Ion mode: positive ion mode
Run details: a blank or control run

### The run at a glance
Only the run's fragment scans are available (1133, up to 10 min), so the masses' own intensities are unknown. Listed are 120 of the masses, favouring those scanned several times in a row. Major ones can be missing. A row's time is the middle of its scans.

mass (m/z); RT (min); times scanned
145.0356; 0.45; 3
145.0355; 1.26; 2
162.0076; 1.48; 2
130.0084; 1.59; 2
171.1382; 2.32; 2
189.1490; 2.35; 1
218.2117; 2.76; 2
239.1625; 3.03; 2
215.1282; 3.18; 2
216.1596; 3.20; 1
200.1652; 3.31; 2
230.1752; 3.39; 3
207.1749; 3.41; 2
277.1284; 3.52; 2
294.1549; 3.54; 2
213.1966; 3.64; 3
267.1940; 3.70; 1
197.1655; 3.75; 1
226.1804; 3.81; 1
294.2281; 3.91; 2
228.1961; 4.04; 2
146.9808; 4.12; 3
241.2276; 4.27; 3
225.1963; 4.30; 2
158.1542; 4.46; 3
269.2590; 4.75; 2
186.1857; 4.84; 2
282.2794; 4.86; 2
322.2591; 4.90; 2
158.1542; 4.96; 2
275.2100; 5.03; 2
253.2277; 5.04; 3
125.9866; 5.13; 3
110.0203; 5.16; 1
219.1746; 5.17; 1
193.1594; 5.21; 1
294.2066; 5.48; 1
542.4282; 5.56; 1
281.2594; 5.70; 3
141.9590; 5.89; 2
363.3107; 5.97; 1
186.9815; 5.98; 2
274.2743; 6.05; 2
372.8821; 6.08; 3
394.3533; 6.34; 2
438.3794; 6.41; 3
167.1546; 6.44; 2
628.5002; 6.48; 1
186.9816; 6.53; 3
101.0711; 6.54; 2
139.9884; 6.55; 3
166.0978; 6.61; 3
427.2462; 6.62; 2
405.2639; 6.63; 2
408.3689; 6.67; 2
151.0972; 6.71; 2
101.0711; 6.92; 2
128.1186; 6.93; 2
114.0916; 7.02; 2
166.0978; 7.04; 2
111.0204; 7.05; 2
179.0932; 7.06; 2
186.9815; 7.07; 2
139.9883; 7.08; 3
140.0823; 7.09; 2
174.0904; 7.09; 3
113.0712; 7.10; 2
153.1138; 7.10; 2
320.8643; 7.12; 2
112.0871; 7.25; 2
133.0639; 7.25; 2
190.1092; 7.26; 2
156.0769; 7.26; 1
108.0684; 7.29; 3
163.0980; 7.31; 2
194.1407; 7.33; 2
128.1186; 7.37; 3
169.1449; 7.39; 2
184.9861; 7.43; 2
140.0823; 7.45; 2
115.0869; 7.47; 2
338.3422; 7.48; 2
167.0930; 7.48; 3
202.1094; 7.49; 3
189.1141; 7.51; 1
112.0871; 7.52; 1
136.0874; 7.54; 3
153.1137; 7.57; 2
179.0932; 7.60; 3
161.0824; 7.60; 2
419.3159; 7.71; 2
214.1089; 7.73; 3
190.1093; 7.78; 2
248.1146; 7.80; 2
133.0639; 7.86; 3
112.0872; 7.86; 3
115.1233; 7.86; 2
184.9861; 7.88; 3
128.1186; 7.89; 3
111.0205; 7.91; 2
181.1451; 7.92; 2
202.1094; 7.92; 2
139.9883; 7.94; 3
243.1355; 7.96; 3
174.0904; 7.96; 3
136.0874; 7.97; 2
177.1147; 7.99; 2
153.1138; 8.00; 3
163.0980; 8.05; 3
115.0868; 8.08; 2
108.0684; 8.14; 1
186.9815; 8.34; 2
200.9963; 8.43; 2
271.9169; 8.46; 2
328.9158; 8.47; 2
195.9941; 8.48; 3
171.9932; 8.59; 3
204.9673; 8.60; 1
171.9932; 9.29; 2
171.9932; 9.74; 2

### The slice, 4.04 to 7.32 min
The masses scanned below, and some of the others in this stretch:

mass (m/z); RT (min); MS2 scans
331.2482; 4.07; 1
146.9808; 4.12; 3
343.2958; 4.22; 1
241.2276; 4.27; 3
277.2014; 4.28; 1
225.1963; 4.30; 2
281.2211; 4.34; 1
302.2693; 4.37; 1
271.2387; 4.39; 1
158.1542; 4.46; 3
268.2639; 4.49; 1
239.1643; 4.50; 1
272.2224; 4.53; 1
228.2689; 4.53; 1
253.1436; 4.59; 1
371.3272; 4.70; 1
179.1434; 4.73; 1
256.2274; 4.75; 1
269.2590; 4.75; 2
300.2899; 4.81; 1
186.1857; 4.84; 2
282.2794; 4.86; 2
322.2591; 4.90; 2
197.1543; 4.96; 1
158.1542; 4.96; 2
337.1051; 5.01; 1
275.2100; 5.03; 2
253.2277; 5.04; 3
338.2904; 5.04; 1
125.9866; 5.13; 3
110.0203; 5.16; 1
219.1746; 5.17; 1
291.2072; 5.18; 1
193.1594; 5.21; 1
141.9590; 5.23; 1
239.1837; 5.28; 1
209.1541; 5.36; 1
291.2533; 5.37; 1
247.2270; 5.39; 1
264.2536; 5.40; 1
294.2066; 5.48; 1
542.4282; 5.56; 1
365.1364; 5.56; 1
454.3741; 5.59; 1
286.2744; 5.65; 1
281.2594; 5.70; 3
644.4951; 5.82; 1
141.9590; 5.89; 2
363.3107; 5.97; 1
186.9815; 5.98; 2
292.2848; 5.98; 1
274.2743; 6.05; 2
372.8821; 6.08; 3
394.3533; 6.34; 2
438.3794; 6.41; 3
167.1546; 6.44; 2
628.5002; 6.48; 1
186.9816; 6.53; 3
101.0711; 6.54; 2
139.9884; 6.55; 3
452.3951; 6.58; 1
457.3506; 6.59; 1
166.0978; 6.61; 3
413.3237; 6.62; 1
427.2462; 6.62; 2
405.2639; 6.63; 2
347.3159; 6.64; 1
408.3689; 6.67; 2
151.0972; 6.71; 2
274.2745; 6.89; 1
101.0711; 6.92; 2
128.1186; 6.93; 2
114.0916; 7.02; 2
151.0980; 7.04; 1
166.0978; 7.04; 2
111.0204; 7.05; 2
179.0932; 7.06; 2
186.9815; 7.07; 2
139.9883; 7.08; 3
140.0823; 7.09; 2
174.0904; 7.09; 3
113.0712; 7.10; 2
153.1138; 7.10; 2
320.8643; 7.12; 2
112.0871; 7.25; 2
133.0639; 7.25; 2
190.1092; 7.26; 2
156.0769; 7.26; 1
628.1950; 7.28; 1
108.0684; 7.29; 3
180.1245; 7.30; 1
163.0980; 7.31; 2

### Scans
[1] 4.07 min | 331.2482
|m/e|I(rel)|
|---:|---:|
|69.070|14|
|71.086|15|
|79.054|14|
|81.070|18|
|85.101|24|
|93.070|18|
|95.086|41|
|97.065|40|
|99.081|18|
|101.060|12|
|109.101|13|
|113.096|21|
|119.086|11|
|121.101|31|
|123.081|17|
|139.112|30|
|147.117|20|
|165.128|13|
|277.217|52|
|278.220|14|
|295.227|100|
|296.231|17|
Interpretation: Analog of FA 18:1;O2; mass difference +15.9949, +O. That gives C18H34O5 ([M+H]+). Treat the relationship as a lead only.
Annotated peaks:
- 69.070 C5H9+
- 71.086 C5H11+
- 79.054 C6H7+
- 81.070 C6H9+
- 85.101 C6H13+
- 93.070 C7H9+
- 95.086 C7H11+
- 97.065 C6H9O+
- 99.081 C6H11O+
- 101.060 C5H9O2+
- 109.101 C8H13+
- 113.096 C7H13O+
- 119.086 C9H11+
- 121.101 C9H13+
- 123.081 C8H11O+
- 139.112 C9H15O+
- 147.117 C11H15+
- 165.128 C11H17O+
- 277.217 C18H29O2+ (3 H2O lost)
- 295.227 C18H31O3+ (2 H2O lost)

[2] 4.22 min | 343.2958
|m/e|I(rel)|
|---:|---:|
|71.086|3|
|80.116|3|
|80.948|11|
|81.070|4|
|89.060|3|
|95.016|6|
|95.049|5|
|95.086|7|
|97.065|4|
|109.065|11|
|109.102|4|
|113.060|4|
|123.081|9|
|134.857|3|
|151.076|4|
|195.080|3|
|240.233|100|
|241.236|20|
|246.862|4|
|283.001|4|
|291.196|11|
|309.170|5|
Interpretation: Composition C19H39N2O3+; not identified further.
Annotated peaks:
- 81.070 C6H9+
- 95.049 C6H7O+
- 95.086 C7H11+
- 97.065 C6H9O+
- 109.065 C7H9O+
- 109.102 C8H13+
- 123.081 C8H11O+
- 151.076 C9H11O2+
- 240.233 C15H30NO+

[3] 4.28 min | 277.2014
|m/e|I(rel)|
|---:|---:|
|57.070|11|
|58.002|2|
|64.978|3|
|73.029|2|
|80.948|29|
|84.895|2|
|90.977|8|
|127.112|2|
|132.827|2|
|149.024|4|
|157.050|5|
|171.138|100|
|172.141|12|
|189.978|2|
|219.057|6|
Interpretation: Composition C14H29O5+; not identified further. This ion alone may not settle the call.
Annotated peaks:
- 57.070 C4H9+
- 171.138 C10H19O2+

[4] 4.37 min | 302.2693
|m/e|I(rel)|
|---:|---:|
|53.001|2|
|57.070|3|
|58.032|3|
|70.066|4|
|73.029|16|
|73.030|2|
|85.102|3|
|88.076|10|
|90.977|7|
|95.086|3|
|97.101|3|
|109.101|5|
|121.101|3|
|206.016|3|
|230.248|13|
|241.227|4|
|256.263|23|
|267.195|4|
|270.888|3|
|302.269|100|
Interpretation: Composition C17H36NO3+; not identified further.
Annotated peaks:
- 57.070 C4H9+
- 70.066 C4H8N+
- 73.029 C3H5O2+
- 85.102 C6H13+
- 88.076 C4H10NO+
- 95.086 C7H11+
- 97.101 C7H13+
- 109.101 C8H13+
- 121.101 C9H13+
- 230.248 C14H32NO+ (C3H4O2 lost)
- 256.263 C16H34NO+ (CH2O2 lost)
- 302.269 C17H36NO3+ (precursor)

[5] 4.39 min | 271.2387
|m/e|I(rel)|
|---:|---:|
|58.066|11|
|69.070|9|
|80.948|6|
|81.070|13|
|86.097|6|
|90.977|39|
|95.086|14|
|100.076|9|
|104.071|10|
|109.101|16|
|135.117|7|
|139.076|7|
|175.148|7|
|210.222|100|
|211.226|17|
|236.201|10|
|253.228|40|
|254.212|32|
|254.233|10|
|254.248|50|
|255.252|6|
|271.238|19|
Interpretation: Likely formula C15H30N2O2 ([M+H]+, ion C15H31N2O2+).
Annotated peaks:
- 58.066 C3H8N+
- 69.070 C5H9+
- 81.070 C6H9+
- 86.097 C5H12N+
- 95.086 C7H11+
- 100.076 C5H10NO+
- 104.071 C4H10NO2+
- 109.101 C8H13+
- 135.117 C10H15+
- 139.076 C8H11O2+
- 175.148 C13H19+
- 210.222 C14H28N+ (CH3NO2 lost)
- 236.201 C15H26NO+ (H2O + NH3 lost)
- 253.228 C15H29N2O+ (H2O lost)
- 254.212 C15H28NO2+ (NH3 lost)
- 271.238 C15H31N2O2+ (precursor)
Chance of each structure for C15H30N2O2 [M+H]+:
- CC(C)(C)CC(CN)CC1CN(C(=O)O)C(C)(C)C1 (12%)
- not listed (88%)

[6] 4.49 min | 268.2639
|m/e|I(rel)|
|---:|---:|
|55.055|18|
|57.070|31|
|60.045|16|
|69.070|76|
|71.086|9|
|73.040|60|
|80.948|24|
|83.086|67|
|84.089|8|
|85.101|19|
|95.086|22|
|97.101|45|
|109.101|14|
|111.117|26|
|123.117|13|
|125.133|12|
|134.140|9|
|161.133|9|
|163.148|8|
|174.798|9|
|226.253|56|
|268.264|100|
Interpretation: Composition C17H34NO+; not identified further. This scan alone may not settle the call.
Annotated peaks:
- 55.055 C4H7+
- 57.070 C4H9+
- 60.045 C2H6NO+
- 69.070 C5H9+
- 71.086 C5H11+
- 83.086 C6H11+
- 85.101 C6H13+
- 95.086 C7H11+
- 97.101 C7H13+
- 109.101 C8H13+
- 111.117 C8H15+
- 123.117 C9H15+
- 125.133 C9H17+
- 226.253 C15H32N+ (C2H2O lost)
- 268.264 C17H34NO+ (precursor)
Chance of each structure for C17H33NO [M+H]+:
- N-[(E)-pentadec-2-enyl]acetamide, CCCCCCCCCCCCC=CCNC(C)=O (11%)
- not listed (89%)

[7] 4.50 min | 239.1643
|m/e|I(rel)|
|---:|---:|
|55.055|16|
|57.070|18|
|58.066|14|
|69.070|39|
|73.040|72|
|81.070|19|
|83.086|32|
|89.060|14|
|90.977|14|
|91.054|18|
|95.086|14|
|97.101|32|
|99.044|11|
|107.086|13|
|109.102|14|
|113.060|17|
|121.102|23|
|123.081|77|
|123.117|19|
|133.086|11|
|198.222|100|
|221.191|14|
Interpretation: Composition C14H23O3+; not identified further.
Annotated peaks:
- 55.055 C4H7+
- 57.070 C4H9+
- 69.070 C5H9+
- 81.070 C6H9+
- 83.086 C6H11+
- 91.054 C7H7+
- 95.086 C7H11+
- 97.101 C7H13+
- 99.044 C5H7O2+
- 107.086 C8H11+
- 109.102 C8H13+
- 113.060 C6H9O2+
- 121.102 C9H13+
- 123.081 C8H11O+
- 123.117 C9H15+

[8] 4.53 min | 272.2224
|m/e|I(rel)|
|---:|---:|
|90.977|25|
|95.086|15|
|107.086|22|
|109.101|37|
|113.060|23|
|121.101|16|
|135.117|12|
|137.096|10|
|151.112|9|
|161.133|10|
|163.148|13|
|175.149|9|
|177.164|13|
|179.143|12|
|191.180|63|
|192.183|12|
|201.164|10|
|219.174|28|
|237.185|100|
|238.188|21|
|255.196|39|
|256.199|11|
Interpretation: Composition C15H30NO3+; not identified further.
Annotated peaks:
- 95.086 C7H11+
- 107.086 C8H11+
- 109.101 C8H13+
- 113.060 C6H9O2+
- 121.101 C9H13+
- 135.117 C10H15+
- 137.096 C9H13O+
- 161.133 C12H17+
- 163.148 C12H19+
- 175.149 C13H19+
- 177.164 C13H21+
- 179.143 C12H19O+
- 191.180 C14H23+
- 201.164 C15H21+
- 219.174 C15H23O+ (2 H2O + NH3 lost)
- 237.185 C15H25O2+ (H2O + NH3 lost)
- 255.196 C15H27O3+ (NH3 lost)

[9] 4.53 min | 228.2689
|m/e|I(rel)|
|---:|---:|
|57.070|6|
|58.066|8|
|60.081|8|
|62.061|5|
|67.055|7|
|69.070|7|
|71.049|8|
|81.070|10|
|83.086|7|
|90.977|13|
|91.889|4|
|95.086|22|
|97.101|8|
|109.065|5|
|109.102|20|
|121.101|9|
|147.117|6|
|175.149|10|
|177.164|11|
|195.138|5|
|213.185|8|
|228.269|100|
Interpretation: Composition C15H34N+; not identified further.

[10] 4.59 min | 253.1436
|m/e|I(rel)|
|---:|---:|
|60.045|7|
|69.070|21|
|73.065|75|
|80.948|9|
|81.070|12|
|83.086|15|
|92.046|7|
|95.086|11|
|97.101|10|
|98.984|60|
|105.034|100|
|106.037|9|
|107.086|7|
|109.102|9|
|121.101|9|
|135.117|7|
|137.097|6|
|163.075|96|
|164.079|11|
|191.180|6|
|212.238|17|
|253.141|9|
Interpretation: Likely formula C14H20O4 ([M+H]+, ion C14H21O4+). Class: Benzene and substituted derivatives.
Annotated peaks:
- 69.070 C5H9+
- 73.065 C4H9O+
- 81.070 C6H9+
- 83.086 C6H11+
- 95.086 C7H11+
- 97.101 C7H13+
- 105.034 C7H5O+
- 107.086 C8H11+
- 109.102 C8H13+
- 121.101 C9H13+
- 135.117 C10H15+
- 137.097 C9H13O+
- 163.075 C10H11O2+ (C4H10O2 lost)
- 253.141 C14H21O4+ (precursor)
Chance of each structure for C14H20O4 [M+H]+:
- 1-(1-methoxypropan-2-yloxy)propan-2-yl benzoate, COCC(C)OCC(C)OC(=O)c1ccccc1 (10%)
- not listed (90%)

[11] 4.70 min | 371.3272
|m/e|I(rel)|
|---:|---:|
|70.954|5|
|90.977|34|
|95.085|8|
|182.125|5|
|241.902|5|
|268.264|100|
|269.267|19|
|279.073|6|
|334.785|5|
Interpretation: Composition C21H43N2O3+; not identified further.
Annotated peaks:
- 95.085 C7H11+
- 268.264 C17H34NO+

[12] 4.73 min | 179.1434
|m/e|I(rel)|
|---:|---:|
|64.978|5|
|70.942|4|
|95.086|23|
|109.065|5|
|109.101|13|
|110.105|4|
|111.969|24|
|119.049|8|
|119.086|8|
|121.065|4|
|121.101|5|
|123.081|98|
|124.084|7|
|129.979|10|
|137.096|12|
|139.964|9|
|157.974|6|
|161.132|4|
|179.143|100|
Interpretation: Composition C12H19O+; not identified further.
Annotated peaks:
- 95.086 C7H11+ (C5H8O lost)
- 109.065 C7H9O+ (C5H10 lost)
- 109.101 C8H13+ (C4H6O lost)
- 119.086 C9H11+ (C3H8O lost)
- 121.101 C9H13+ (C3H6O lost)
- 123.081 C8H11O+ (C4H8 lost)
- 137.096 C9H13O+ (C3H6 lost)
- 179.143 C12H19O+ (precursor)

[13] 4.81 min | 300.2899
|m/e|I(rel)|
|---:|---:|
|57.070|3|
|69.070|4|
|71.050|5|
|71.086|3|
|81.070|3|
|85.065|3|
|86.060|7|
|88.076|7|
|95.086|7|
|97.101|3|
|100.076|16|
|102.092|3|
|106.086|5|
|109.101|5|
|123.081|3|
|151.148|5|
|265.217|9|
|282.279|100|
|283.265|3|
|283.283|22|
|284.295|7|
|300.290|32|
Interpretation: Composition C18H38NO2+; not identified further.
Annotated peaks:
- 71.050 C4H7O+
- 95.086 C7H11+
- 109.101 C8H13+
- 151.148 C11H19+
- 282.279 C18H36NO+ (H2O lost)
- 300.290 C18H38NO2+ (precursor)

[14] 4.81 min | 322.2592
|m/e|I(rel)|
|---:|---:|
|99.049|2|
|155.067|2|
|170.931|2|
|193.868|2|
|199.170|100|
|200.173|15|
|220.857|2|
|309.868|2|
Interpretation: Likely formula C16H32O5 ([M+NH4]+, ion C16H36NO5+). Much of the strong signal is not assigned to this ion.

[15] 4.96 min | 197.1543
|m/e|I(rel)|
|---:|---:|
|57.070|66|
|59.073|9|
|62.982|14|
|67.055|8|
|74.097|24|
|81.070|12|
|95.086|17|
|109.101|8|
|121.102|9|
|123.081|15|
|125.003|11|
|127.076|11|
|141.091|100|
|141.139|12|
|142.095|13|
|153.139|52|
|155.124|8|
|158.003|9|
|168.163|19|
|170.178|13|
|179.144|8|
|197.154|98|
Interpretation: Composition C12H21O2+; not identified further.
Annotated peaks:
- 57.070 C4H9+
- 67.055 C5H7+
- 81.070 C6H9+
- 95.086 C7H11+
- 109.101 C8H13+ (C4H8O2 lost)
- 121.102 C9H13+ (C3H8O2 lost)
- 123.081 C8H11O+ (C4H10O lost)
- 127.076 C7H11O2+ (C5H10 lost)
- 141.091 C8H13O2+ (C4H8 lost)
- 179.144 C12H19O+ (H2O lost)
- 197.154 C12H21O2+ (precursor)

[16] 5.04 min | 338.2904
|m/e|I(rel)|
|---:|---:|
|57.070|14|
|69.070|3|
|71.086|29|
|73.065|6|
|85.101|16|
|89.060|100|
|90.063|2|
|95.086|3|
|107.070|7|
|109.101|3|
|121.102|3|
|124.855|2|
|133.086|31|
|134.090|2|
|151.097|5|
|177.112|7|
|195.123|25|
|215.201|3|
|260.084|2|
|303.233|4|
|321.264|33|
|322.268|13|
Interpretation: Likely formula C17H36O5 ([M+NH4]+, ion C17H40NO5+). Class: Organooxygen compounds.
Annotated peaks:
- 57.070 C4H9+
- 71.086 C5H11+
- 73.065 C4H9O+
- 85.101 C6H13+
- 107.070 C4H11O3+
- 151.097 C6H15O4+
- 195.123 C8H19O5+
- 321.264 C17H37O5+ (NH3 lost)
Chance of each structure for C17H36O5 [M+NH4]+:
- 2-[2-[2-(2-nonoxyethoxy)ethoxy]ethoxy]ethanol, CCCCCCCCCOCCOCCOCCOCCO (29%)
- 2-[2-[2-[2-(7-methyloctoxy)ethoxy]ethoxy]ethoxy]ethanol, CC(C)CCCCCCOCCOCCOCCOCCO (18%)
- 2-[2-[2-[2-(6-methyloctoxy)ethoxy]ethoxy]ethoxy]ethanol, CCC(C)CCCCCOCCOCCOCCOCCO (9%)
- not listed (44%)

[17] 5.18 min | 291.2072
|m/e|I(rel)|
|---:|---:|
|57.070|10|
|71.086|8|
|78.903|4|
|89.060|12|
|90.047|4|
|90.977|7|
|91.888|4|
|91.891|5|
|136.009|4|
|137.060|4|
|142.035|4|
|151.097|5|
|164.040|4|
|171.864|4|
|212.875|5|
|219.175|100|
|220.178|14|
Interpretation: By mass alone: 89.060 C4H9O2+, 71.086 C5H11+, 57.070 C4H9+.

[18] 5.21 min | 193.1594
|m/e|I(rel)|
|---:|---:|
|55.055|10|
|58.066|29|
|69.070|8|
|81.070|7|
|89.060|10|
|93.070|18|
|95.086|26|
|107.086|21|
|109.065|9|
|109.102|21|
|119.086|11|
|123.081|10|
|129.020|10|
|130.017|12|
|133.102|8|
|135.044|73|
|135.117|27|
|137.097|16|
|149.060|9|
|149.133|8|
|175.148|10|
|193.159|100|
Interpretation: Tentative composition C13H21O+.
Annotated peaks:
- 55.055 C4H7+
- 69.070 C5H9+
- 81.070 C6H9+
- 93.070 C7H9+
- 95.086 C7H11+ (C6H10O lost)
- 107.086 C8H11+ (C5H10O lost)
- 109.065 C7H9O+ (C6H12 lost)
- 109.102 C8H13+ (C5H8O lost)
- 119.086 C9H11+ (C4H10O lost)
- 123.081 C8H11O+ (C5H10 lost)
- 133.102 C10H13+ (C3H8O lost)
- 135.117 C10H15+ (C3H6O lost)
- 137.097 C9H13O+ (C4H8 lost)
- 149.133 C11H17+ (C2H4O lost)
- 175.148 C13H19+ (H2O lost)
- 193.159 C13H21O+ (precursor)

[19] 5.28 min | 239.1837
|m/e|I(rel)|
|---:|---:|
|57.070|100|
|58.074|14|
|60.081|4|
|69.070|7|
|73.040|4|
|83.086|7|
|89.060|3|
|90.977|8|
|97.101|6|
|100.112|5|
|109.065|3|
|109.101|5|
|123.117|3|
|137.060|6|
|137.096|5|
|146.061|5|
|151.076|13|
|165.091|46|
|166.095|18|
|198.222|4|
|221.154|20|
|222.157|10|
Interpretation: Tentatively 2,6-Di-tert-butyl-1,4-benzoquinone, CC(C)(C)C1=CC(=O)C=C(C(C)(C)C)C1=O (C14H20O2, [M+NH4]+). The selected precursor is its M+1 isotope peak.

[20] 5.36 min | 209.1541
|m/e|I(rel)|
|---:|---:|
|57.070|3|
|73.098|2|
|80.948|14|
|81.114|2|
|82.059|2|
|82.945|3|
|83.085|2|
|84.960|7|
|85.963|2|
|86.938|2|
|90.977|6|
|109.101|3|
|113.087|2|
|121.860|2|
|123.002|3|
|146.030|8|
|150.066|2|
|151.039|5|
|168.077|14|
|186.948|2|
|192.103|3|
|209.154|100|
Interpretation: By mass alone: 109.101 C8H13+, 83.085 C6H11+, 57.070 C4H9+.

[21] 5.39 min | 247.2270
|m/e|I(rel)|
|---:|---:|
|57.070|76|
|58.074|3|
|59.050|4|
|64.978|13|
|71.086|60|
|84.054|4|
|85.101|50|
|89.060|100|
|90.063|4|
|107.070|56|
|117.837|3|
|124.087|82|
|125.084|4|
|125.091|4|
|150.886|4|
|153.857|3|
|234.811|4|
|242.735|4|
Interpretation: [M+H]+ of C14H30O3; a weak lead is 2-(2-decoxyethoxy)ethanol, CCCCCCCCCCOCCOCCO or something close to it.
Annotated peaks:
- 57.070 C4H9+
- 71.086 C5H11+
- 85.101 C6H13+
- 107.070 C4H11O3+

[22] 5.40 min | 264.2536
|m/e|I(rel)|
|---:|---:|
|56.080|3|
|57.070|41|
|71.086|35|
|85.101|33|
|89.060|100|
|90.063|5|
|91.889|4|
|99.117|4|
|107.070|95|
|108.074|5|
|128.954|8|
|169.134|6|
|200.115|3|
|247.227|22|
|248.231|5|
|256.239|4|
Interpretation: Comes out with scan 21, and together they fit one molecule, C14H30O3, as [M+H]+ there and [M+NH4]+ here. The ion is then C14H34NO3+.
Annotated peaks:
- 57.070 C4H9+
- 71.086 C5H11+
- 85.101 C6H13+
- 107.070 C4H11O3+
- 247.227 C14H31O3+ (NH3 lost)
Chance of each structure for C14H30O3 [M+NH4]+:
- 2-(2-decoxyethoxy)ethanol, CCCCCCCCCCOCCOCCO (24%)
- 2-[2-(8-methylnonoxy)ethoxy]ethanol, CC(C)CCCCCCCOCCOCCO (8%)
- 2-[2-(7-methylnonoxy)ethoxy]ethanol, CCC(C)CCCCCCOCCOCCO (4%)
- not listed (64%)

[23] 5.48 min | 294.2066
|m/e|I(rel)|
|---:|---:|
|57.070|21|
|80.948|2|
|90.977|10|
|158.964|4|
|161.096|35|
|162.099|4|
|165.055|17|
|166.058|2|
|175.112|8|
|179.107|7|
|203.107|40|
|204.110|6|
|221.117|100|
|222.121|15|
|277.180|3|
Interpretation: Composition C17H28NO3+; not identified further.
Annotated peaks:
- 57.070 C4H9+
- 161.096 C11H13O+
- 165.055 C9H9O3+
- 175.112 C12H15O+
- 179.107 C11H15O2+
- 221.117 C13H17O3+ (C4H11N lost)

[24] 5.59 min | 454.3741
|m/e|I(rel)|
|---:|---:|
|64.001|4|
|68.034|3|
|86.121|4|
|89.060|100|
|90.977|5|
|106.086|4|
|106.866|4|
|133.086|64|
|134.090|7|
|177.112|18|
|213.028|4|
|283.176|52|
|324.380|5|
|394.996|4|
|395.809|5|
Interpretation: Likely formula C23H48O7 ([M+NH4]+, ion C23H52NO7+).
Annotated peaks:
- 89.060 C4H9O2+
- 133.086 C6H13O3+
- 177.112 C8H17O4+
- 283.176 C12H27O7+
Chance of each structure for C23H48O7 [M+NH4]+:
- CCCCCCCCCCCOCCOCCOCCOCCOCCOCCO (13%)
- CCCCCCCCCC(C)OCCOCCOCCOCCOCCOCCO (in silico) (11%)
- CCCCCCC(CCCC)OCCOCCOCCOCCOCCOCCO (3%)
- CCCCCCCCC(CC)OCCOCCOCCOCCOCCOCCO (in silico) (3%)
- not listed (70%)

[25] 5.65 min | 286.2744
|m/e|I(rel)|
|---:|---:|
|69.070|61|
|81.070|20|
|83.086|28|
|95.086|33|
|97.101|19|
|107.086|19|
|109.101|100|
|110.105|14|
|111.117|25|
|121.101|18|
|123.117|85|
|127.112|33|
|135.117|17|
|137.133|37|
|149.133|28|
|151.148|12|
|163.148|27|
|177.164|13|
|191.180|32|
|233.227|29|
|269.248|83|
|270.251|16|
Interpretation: Likely formula C17H32O2 ([M+NH4]+, ion C17H36NO2+).
Annotated peaks:
- 69.070 C5H9+
- 81.070 C6H9+
- 83.086 C6H11+
- 95.086 C7H11+
- 97.101 C7H13+
- 107.086 C8H11+
- 109.101 C8H13+
- 111.117 C8H15+
- 121.101 C9H13+
- 123.117 C9H15+
- 127.112 C8H15O+
- 135.117 C10H15+
- 137.133 C10H17+
- 149.133 C11H17+
- 151.148 C11H19+
- 191.180 C14H23+
- 233.227 C17H29+ (2 H2O + NH3 lost)
- 269.248 C17H33O2+ (NH3 lost)

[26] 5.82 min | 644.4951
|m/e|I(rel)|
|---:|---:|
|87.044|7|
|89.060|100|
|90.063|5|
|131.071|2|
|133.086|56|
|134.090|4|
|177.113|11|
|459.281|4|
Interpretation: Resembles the [M+NH4]+ spectrum of Polidocanol (CCCCCCCCCCCCOCCOCCOCCOCCOCCOCCOCCOCCOCCO, m/z 600.4681); the precursor differs by +C2H4O. That gives C32H66O11 ([M+NH4]+). The scaffold is a hypothesis.
Annotated peaks:
- 87.044 C4H7O2+
- 89.060 C4H9O2+
- 131.071 C6H11O3+
- 133.086 C6H13O3+
- 177.113 C8H17O4+
- 459.281 C20H43O11+

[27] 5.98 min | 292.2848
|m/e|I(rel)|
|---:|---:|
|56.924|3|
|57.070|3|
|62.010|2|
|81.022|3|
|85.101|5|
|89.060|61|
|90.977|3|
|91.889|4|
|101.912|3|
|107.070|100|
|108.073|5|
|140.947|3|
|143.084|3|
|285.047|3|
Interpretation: Likely formula C16H34O3 ([M+NH4]+, ion C16H38NO3+).
Annotated peaks:
- 85.101 C6H13+
- 107.070 C4H11O3+
Chance of each structure for C16H34O3 [M+NH4]+:
- 2-(2-dodecoxyethoxy)ethanol, CCCCCCCCCCCCOCCOCCO (49%)
- not listed (51%)

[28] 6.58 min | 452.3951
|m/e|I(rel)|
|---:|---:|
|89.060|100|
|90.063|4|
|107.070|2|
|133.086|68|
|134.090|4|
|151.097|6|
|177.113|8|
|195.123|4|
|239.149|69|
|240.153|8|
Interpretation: [M+NH4]+ of C24H50O6; probably CCCCCCCCCCCCCCOCCOCCOCCOCCOCCO or a near isomer. Class: Organooxygen compounds.
Annotated peaks:
- 151.097 C6H15O4+
- 195.123 C8H19O5+
- 239.149 C10H23O6+

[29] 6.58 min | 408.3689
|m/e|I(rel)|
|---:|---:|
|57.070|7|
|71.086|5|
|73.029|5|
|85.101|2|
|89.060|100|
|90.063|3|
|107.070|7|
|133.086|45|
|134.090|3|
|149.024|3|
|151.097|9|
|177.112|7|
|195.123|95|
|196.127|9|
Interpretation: [M+NH4]+ of C22H46O5; a weak lead is 2-[2-[2-(2-tetradecoxyethoxy)ethoxy]ethoxy]ethanol, CCCCCCCCCCCCCCOCCOCCOCCOCCO or something close to it. Class: Organooxygen compounds.
Annotated peaks:
- 57.070 C4H9+
- 71.086 C5H11+
- 73.029 C3H5O2+
- 107.070 C4H11O3+
- 151.097 C6H15O4+
- 195.123 C8H19O5+

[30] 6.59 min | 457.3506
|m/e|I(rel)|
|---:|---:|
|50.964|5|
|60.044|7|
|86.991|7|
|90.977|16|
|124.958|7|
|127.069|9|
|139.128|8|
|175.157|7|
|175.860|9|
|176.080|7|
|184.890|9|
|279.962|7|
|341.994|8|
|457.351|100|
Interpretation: Appears at about the same time as scan 28, and together they fit one molecule, C24H50O6, as [M+NH4]+ there and [M+Na]+ here. That would make the ion C24H50NaO6+.

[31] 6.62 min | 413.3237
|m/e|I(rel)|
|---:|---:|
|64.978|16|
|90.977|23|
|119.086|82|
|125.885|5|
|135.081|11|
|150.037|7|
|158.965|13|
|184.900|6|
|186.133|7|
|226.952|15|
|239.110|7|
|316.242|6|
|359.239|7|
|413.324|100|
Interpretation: Comes out with scan 29, and together they fit one molecule, C22H46O5, as [M+NH4]+ there and [M+Na]+ here. [M+Na]+ of C22H46O5; a weak lead is 2-[2-[2-(2-tetradecoxyethoxy)ethoxy]ethoxy]ethanol, CCCCCCCCCCCCCCOCCOCCOCCOCCO or something close to it. This ion alone may not settle the call.
Annotated peaks:
- 119.086 C9H11+
- 135.081 C9H11O+
- 413.324 C22H46NaO5+ (precursor)

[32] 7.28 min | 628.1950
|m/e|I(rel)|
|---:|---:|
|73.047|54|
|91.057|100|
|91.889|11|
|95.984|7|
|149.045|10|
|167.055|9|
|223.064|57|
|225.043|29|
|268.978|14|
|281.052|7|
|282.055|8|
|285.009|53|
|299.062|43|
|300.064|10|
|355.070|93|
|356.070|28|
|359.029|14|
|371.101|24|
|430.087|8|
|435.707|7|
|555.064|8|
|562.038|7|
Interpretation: Likely siloxane background ion.

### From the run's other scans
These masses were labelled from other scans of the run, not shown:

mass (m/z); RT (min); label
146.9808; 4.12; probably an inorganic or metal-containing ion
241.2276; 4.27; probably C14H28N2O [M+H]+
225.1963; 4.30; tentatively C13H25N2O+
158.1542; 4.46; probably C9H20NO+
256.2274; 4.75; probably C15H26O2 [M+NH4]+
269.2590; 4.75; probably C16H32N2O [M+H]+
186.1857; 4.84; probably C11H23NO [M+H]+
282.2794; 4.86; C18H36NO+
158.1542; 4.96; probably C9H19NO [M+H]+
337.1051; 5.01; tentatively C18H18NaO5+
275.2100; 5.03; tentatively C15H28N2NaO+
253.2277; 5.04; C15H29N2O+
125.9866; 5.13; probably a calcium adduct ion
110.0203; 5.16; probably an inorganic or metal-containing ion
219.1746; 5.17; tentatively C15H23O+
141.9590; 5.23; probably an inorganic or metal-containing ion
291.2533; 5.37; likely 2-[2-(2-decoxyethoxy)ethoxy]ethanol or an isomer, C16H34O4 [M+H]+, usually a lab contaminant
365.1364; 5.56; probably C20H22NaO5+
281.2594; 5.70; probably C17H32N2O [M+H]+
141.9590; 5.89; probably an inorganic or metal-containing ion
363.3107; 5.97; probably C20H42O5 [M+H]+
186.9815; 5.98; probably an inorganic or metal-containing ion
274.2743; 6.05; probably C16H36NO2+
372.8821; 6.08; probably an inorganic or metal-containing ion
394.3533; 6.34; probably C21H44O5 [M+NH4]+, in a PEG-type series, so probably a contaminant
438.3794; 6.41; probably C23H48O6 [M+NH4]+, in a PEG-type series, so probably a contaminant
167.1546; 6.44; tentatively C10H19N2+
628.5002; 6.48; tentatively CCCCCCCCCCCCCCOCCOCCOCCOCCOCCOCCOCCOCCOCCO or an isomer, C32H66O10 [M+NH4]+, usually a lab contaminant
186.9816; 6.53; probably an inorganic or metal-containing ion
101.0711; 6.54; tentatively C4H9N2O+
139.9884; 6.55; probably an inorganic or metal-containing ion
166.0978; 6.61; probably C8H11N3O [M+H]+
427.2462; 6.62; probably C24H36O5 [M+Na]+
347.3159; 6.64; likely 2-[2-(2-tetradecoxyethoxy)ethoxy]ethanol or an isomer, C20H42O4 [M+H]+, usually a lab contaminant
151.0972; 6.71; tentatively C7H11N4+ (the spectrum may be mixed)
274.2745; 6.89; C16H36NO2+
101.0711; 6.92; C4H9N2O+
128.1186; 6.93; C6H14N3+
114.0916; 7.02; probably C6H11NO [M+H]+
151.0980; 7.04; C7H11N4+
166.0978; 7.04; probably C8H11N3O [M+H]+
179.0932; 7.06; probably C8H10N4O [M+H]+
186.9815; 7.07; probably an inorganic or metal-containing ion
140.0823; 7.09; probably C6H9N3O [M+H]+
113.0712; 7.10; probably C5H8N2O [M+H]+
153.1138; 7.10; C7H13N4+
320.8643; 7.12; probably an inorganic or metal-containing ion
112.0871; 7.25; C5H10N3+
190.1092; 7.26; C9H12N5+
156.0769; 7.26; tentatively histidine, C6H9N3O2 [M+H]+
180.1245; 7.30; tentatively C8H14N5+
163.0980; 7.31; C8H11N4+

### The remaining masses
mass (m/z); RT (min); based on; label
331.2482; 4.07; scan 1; probably C18H34O5 [M+H]+
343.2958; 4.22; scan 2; C19H39N2O3+
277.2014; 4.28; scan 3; probably C14H29O5+
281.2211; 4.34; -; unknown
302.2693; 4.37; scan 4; C17H36NO3+
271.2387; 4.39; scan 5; probably C15H30N2O2 [M+H]+
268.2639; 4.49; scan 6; probably C17H34NO+
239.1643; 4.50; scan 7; C14H23O3+
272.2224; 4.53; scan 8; C15H30NO3+
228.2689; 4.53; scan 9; probably C15H34N+
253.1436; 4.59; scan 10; probably C14H20O4 [M+H]+
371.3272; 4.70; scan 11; C21H43N2O3+
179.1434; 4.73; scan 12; C12H19O+
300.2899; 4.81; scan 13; C18H38NO2+
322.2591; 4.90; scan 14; probably C16H32O5 [M+NH4]+ (the spectrum may be mixed)
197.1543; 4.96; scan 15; C12H21O2+
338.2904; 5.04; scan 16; probably C17H36O5 [M+NH4]+
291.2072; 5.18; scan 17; unknown
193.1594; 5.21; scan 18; tentatively C13H21O+
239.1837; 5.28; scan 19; perhaps an isotope peak of C14H24NO2+
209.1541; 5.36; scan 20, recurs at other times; unknown (perhaps background, or a peak's tail)
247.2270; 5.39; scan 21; tentatively 2-(2-decoxyethoxy)ethanol or an isomer, C14H30O3 [M+H]+, usually a lab contaminant
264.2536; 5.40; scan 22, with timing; probably [M+NH4]+ of the molecule that gives 247.2270 (tentatively 2-(2-decoxyethoxy)ethanol or an isomer), usually a lab contaminant
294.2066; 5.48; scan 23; C17H28NO3+
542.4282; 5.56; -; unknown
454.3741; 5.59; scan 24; probably C23H48O7 [M+NH4]+
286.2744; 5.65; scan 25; probably C17H32O2 [M+NH4]+
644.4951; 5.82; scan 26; probably C32H66O11 [M+NH4]+, in a PEG-type series, so probably a contaminant
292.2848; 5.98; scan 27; probably C16H34O3 [M+NH4]+, in a PEG-type series, so probably a contaminant
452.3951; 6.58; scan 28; likely CCCCCCCCCCCCCCOCCOCCOCCOCCOCCO or an isomer, C24H50O6 [M+NH4]+, usually a lab contaminant
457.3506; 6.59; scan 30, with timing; probably [M+Na]+ of the molecule that gives 452.3951 (likely CCCCCCCCCCCCCCOCCOCCOCCOCCOCCO or an isomer), usually a lab contaminant
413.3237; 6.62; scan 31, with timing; probably [M+Na]+ of the molecule that gives 408.3689 (C22H46O5), usually a lab contaminant
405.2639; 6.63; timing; probably [M+H]+ of the molecule that gives 427.2462 (C24H36O5)
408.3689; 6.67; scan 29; tentatively 2-[2-[2-(2-tetradecoxyethoxy)ethoxy]ethoxy]ethanol or an isomer, C22H46O5 [M+NH4]+, usually a lab contaminant
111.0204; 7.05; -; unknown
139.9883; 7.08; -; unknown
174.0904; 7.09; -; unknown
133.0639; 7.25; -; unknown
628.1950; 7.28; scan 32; probably a siloxane background ion
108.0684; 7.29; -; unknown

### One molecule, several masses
- At 5.39 min, 2 masses probably come from one molecule, tentatively 2-(2-decoxyethoxy)ethanol or an isomer (C14H30O3), usually a lab contaminant: 247.2270 [M+H]+ and 264.2536 [M+NH4]+.
- At 6.58 min, 2 masses probably come from one molecule, likely CCCCCCCCCCCCCCOCCOCCOCCOCCOCCO or an isomer (C24H50O6), usually a lab contaminant: 452.3951 [M+NH4]+ and 457.3506 [M+Na]+.
- At 6.62 min, 2 masses probably come from one molecule, C24H36O5: 427.2462 [M+Na]+ and 405.2639 [M+H]+.
- At 6.67 min, 2 masses probably come from one molecule, tentatively 2-[2-[2-(2-tetradecoxyethoxy)ethoxy]ethoxy]ethanol or an isomer (C22H46O5), usually a lab contaminant: 408.3689 [M+NH4]+ and 413.3237 [M+Na]+.